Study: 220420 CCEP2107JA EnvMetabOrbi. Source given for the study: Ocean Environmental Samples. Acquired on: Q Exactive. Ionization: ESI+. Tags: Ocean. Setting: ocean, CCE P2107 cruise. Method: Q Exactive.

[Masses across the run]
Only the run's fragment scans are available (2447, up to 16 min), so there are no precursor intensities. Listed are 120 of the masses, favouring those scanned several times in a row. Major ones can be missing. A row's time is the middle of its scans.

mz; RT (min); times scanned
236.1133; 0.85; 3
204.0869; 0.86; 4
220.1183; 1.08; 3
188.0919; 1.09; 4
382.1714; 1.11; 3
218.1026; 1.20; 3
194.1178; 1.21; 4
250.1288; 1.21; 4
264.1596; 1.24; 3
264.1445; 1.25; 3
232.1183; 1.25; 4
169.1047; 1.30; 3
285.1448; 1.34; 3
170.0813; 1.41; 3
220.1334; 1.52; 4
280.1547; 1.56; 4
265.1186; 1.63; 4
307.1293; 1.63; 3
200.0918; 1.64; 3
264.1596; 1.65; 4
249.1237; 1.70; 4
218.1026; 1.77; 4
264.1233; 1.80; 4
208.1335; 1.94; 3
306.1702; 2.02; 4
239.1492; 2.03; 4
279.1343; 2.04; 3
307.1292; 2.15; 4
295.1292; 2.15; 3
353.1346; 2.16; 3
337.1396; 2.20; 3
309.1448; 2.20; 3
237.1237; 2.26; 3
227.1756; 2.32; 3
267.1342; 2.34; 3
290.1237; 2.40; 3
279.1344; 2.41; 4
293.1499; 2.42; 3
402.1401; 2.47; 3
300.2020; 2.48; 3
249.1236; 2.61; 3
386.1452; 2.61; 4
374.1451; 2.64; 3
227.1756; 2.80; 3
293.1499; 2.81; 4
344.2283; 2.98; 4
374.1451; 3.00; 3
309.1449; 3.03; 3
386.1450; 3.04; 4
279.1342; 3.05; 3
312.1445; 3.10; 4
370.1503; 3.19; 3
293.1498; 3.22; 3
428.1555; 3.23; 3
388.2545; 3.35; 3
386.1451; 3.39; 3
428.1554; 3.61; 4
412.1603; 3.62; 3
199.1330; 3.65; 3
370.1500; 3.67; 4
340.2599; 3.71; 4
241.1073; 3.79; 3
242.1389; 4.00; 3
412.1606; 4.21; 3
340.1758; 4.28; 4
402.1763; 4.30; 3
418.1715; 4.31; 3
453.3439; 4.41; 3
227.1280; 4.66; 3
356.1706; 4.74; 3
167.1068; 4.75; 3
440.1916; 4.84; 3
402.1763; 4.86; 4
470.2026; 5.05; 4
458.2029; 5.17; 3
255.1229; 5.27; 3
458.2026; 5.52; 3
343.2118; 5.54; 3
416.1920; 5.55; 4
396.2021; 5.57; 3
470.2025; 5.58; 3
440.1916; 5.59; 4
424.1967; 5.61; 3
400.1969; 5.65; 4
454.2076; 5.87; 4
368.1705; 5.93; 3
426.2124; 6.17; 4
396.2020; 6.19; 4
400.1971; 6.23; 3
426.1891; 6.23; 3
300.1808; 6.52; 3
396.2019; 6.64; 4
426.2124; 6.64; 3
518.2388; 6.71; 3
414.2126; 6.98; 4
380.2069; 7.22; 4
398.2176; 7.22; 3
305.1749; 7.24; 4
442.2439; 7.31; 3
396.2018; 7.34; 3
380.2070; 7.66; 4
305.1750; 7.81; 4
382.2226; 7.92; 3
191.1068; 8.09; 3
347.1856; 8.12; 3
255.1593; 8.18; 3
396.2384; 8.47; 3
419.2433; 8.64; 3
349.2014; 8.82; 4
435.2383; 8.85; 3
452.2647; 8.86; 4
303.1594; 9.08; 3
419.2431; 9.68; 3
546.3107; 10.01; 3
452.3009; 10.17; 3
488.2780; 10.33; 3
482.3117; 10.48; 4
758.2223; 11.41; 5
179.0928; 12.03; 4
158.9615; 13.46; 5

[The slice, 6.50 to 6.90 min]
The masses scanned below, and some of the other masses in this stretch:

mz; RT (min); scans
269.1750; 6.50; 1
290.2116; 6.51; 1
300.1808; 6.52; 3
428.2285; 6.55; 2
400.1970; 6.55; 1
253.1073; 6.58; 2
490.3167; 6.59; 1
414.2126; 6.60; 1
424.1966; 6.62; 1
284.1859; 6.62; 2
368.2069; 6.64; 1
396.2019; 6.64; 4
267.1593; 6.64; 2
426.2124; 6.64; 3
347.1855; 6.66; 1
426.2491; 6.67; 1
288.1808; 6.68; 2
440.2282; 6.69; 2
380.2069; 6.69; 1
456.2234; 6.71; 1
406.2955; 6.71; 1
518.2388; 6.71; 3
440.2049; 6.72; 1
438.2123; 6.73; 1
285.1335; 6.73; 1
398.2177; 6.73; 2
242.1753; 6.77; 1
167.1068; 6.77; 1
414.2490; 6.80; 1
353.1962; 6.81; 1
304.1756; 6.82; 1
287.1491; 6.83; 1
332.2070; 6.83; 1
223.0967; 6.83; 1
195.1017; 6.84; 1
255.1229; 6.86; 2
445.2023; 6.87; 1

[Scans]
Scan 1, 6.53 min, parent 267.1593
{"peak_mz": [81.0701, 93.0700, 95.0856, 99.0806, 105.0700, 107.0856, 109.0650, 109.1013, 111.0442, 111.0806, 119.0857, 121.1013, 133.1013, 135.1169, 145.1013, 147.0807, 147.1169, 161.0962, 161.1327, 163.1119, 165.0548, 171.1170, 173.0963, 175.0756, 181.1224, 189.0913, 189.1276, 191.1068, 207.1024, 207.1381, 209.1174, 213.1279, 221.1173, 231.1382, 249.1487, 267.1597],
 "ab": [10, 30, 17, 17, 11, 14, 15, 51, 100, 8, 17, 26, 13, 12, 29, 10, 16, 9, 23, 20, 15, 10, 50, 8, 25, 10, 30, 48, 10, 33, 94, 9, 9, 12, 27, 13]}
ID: Peaks explained: 209.1174 C12H17O3+, 207.1381 C13H19O2+, 191.1068 C12H15O2+, 173.0963 C12H13O+, 111.0442 C6H7O2+, 109.1013 C8H13+. Ion formula C15H23O4+; adduct and structure open.

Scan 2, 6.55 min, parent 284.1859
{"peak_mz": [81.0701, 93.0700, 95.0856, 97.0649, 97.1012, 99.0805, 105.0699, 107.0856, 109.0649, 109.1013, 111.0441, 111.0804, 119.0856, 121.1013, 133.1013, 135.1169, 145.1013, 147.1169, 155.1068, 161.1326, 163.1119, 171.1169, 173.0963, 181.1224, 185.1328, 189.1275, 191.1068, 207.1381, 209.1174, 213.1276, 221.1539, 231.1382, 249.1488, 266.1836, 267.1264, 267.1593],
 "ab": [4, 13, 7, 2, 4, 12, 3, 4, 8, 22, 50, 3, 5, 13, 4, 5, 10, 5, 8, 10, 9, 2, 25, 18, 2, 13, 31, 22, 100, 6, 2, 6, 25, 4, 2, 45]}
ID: Fragment formulas: 267.1593 C15H23O4+, 209.1174 C12H17O3+, 191.1068 C12H15O2+, 111.0441 C6H7O2+. Ion C15H26NO4+, likely [M+NH4]+ of C15H22O4; structure open.

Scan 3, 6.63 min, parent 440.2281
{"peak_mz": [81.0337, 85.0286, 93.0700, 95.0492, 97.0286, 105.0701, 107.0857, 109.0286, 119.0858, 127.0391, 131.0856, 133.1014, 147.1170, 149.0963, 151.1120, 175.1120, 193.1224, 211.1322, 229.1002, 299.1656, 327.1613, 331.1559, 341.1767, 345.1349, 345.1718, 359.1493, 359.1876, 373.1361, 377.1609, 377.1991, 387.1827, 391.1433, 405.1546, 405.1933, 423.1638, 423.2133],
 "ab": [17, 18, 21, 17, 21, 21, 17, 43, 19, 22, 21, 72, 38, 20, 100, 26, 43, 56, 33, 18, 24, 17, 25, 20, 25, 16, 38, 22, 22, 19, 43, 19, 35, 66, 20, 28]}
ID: Assigned ions: 211.1322 C12H19O3+, 151.1120 C10H15O+. Ion C22H34NO8+, likely [M+NH4]+ of C22H30O8; structure open.

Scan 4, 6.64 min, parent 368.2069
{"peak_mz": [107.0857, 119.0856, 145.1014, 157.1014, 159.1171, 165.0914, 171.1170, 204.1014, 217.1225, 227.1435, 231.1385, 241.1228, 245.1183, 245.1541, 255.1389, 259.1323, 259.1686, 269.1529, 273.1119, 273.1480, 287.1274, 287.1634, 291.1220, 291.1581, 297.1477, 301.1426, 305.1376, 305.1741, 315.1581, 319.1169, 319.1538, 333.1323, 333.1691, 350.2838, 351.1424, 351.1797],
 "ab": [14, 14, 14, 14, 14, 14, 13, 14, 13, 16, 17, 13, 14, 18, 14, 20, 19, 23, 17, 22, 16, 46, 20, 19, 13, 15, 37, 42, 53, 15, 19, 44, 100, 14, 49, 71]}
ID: Assigned ions: 351.1797 C19H27O6+, 333.1691 C19H25O5+, 273.1480 C17H21O3+. Ion C19H30NO6+, likely [M+NH4]+ of C19H26O6; structure open.

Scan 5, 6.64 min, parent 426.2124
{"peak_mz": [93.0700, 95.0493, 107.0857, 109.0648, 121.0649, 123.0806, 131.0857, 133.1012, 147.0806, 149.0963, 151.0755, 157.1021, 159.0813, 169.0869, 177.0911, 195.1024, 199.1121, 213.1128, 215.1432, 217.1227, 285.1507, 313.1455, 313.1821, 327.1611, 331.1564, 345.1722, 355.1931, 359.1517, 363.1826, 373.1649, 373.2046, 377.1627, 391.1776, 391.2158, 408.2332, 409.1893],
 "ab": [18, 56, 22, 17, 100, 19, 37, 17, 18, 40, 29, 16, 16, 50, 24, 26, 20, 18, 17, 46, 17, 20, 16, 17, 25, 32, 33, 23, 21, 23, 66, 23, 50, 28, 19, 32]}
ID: Peaks explained: 121.0649 C8H9O+, 95.0493 C6H7O+. Ion C21H32NO8+, likely [M+NH4]+ of C21H28O8; structure open.

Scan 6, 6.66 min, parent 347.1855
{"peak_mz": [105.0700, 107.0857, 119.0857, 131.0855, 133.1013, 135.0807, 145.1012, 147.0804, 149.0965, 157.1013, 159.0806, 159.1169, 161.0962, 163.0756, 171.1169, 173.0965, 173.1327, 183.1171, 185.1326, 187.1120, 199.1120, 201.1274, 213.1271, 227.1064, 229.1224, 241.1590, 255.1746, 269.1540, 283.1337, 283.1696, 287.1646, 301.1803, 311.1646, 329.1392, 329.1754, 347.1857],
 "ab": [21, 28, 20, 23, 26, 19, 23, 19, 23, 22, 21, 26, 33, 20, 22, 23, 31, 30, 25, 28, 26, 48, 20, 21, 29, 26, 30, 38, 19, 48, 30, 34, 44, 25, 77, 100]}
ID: Peaks explained: 329.1754 C20H25O4+, 201.1274 C14H17O+. Ion formula C20H27O5+; adduct and structure open.

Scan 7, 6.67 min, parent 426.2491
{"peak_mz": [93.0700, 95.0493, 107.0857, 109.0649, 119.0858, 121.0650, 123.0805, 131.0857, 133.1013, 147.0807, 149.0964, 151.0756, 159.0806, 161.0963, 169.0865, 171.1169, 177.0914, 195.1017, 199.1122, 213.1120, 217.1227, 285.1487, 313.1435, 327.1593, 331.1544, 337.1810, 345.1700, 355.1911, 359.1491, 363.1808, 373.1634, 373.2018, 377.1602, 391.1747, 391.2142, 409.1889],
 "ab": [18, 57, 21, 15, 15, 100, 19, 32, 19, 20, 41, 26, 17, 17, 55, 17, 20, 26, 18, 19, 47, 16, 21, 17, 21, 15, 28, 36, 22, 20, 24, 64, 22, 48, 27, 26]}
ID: Peaks explained: 373.2018 C22H29O5+, 121.0650 C8H9O+. Ion C22H36NO7+, likely [M+NH4]+ of C22H32O7; structure open.

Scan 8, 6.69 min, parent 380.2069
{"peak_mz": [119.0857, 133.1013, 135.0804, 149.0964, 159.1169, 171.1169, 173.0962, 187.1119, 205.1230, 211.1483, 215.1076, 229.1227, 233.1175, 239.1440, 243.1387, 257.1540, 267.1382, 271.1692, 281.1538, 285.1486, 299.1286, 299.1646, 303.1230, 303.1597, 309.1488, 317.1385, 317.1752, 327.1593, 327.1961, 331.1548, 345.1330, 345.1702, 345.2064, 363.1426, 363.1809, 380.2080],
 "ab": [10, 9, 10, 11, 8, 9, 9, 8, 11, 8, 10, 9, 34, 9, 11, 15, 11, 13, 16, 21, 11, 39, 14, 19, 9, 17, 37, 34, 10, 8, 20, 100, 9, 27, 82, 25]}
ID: Fragments: 363.1809 C20H27O6+, 345.1702 C20H25O5+. Ion C20H30NO6+, likely [M+NH4]+ of C20H26O6; structure open.

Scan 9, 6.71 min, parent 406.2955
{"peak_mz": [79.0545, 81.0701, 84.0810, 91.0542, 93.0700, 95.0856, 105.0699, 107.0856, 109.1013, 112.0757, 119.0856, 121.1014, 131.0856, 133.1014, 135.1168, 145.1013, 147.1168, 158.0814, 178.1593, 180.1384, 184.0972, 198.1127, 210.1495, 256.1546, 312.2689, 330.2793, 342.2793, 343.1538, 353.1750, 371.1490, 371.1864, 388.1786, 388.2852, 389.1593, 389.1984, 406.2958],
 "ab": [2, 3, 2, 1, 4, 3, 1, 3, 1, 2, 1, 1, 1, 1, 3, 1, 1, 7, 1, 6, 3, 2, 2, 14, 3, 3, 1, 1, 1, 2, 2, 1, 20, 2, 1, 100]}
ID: Assigned product ions: 388.2852 C24H38NO3+, 256.1546 C13H22NO4+, 180.1384 C11H18NO+, 158.0814 C7H12NO3+. Ion formula C24H40NO4+; adduct and structure open.

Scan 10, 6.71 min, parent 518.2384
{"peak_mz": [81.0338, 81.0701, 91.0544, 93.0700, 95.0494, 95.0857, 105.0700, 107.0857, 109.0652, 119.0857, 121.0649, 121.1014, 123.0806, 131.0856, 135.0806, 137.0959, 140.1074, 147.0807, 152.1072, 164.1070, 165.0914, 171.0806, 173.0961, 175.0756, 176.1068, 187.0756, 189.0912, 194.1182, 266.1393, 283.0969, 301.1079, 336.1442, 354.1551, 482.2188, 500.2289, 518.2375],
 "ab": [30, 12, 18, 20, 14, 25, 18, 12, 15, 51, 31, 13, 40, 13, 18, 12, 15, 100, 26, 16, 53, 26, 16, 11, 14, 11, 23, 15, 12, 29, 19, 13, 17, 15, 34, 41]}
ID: Peaks explained: 165.0914 C10H13O2+, 147.0807 C10H11O+, 123.0806 C8H11O+, 119.0857 C9H11+. Ion formula C27H36NO9+; adduct and structure open.

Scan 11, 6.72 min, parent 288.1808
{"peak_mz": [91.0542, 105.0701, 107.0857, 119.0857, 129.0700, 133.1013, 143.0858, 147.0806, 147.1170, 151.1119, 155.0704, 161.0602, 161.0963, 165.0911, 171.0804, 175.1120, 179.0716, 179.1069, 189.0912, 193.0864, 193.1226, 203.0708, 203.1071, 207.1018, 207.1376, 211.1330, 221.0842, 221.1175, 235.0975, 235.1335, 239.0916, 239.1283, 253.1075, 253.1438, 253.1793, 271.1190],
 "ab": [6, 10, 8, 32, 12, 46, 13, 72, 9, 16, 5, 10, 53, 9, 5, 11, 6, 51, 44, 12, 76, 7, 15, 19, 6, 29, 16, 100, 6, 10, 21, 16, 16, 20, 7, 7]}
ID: Fragment formulas: 221.1175 C13H17O3+, 193.1226 C12H17O2+, 161.0963 C11H13O+, 147.0806 C10H11O+. Ion C14H26NO5+, likely [M+NH4]+ of C14H22O5; structure open.

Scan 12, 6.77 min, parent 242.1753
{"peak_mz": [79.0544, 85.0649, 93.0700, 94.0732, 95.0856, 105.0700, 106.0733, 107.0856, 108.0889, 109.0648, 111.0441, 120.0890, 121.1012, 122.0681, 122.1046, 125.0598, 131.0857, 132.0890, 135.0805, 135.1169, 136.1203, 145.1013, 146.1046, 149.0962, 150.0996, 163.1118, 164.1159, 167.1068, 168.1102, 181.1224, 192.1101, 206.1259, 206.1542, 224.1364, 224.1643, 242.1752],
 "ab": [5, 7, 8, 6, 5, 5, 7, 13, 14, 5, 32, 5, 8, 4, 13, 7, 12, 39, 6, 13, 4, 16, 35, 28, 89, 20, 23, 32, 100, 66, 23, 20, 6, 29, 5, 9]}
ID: Ion formula C13H24NO3+; adduct and structure open. This scan alone may not settle the call. Much of the strong signal is not assigned to this ion.

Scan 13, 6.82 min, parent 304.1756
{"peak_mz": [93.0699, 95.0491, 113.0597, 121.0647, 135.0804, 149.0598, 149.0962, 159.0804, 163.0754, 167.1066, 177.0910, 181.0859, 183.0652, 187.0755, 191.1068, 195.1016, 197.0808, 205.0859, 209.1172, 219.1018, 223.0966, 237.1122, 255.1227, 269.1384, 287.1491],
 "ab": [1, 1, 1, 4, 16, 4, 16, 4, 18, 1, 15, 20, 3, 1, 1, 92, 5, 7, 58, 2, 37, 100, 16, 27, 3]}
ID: Assigned ions: 237.1122 C13H17O4+, 223.0966 C12H15O4+, 209.1172 C12H17O3+, 195.1016 C11H15O3+. Ion formula C14H26NO6+; adduct and structure open.

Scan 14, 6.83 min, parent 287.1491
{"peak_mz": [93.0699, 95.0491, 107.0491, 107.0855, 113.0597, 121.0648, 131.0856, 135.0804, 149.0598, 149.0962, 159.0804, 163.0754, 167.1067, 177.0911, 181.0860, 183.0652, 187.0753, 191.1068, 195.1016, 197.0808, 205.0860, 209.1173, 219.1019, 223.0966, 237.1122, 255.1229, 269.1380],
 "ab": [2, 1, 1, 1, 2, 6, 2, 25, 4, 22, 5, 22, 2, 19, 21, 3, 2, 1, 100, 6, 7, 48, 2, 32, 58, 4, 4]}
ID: Assigned ions: 237.1122 C13H17O4+, 223.0966 C12H15O4+, 209.1173 C12H17O3+, 195.1016 C11H15O3+. Ion C14H23O6+, likely [M+H]+ of C14H22O6; structure open.

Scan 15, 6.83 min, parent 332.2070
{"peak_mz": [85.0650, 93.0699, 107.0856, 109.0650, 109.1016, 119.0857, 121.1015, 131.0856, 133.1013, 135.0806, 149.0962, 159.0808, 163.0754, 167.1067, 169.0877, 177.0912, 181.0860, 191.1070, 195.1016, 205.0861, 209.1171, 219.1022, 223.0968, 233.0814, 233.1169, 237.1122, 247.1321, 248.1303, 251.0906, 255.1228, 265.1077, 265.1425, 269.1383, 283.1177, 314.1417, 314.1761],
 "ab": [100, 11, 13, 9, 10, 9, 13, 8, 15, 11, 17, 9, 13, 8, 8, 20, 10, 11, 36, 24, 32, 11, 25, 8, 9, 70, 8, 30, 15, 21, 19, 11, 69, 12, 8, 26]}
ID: Fragment formulas: 269.1383 C14H21O5+, 237.1122 C13H17O4+, 85.0650 C5H9O+. Ion C16H30NO6+, likely [M+NH4]+ of C16H26O6; structure open.

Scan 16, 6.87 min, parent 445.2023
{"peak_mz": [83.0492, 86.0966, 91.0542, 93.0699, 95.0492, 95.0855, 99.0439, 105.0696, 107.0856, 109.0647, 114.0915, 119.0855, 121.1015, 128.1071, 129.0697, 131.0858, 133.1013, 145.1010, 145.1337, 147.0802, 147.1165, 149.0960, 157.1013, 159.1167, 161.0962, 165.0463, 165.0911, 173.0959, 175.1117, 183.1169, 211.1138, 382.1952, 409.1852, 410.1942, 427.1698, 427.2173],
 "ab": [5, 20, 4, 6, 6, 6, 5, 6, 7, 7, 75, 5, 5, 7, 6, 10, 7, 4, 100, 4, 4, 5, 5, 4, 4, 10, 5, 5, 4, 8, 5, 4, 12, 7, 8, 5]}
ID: By mass alone: 145.1337 C7H17N2O+, 128.1071 C7H14NO+, 114.0915 C6H12NO+, 109.0647 C7H9O+, 86.0966 C5H12N+.

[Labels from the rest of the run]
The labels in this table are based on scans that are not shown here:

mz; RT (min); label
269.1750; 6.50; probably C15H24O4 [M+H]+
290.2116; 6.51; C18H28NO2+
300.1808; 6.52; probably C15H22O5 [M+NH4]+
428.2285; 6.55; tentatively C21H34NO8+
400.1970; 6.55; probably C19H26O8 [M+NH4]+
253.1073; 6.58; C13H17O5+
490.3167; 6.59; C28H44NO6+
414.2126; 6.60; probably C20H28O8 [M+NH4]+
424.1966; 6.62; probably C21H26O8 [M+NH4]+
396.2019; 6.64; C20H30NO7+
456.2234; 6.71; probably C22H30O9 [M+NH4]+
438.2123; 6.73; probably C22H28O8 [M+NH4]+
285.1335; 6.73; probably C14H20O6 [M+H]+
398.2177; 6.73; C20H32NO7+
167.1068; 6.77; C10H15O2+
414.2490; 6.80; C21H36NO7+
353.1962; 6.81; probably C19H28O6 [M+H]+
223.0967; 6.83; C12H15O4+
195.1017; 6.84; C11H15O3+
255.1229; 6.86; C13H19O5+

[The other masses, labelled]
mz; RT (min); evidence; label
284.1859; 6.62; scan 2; probably C15H22O4 [M+NH4]+
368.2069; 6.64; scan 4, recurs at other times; probably C19H26O6 [M+NH4]+ (perhaps background, or a peak's tail)
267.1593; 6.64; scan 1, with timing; probably [M+H]+ of the molecule that gives 284.1859 (C15H22O4)
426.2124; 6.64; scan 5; probably C21H28O8 [M+NH4]+
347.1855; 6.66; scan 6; C20H27O5+
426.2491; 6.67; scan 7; probably C22H32O7 [M+NH4]+
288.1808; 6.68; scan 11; probably C14H22O5 [M+NH4]+
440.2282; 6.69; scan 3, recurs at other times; probably C22H30O8 [M+NH4]+ (perhaps background, or a peak's tail)
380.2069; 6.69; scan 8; probably C20H26O6 [M+NH4]+
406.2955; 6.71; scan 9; C24H40NO4+
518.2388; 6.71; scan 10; C27H36NO9+
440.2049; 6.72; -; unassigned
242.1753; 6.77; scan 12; probably C13H24NO3+ (the spectrum may be mixed)
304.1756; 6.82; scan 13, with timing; probably [M+NH4]+ of the molecule that gives 287.1491 (C14H22O6)
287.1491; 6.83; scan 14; probably C14H22O6 [M+H]+
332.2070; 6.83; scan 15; probably C16H26O6 [M+NH4]+
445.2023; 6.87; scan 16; unassigned

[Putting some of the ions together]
- At 6.62 min, 2 masses probably come from one molecule, C15H22O4: 284.1859 [M+NH4]+ and 267.1593 [M+H]+.
- At 6.83 min, 2 masses probably come from one molecule, C14H22O6: 287.1491 [M+H]+ and 304.1756 [M+NH4]+.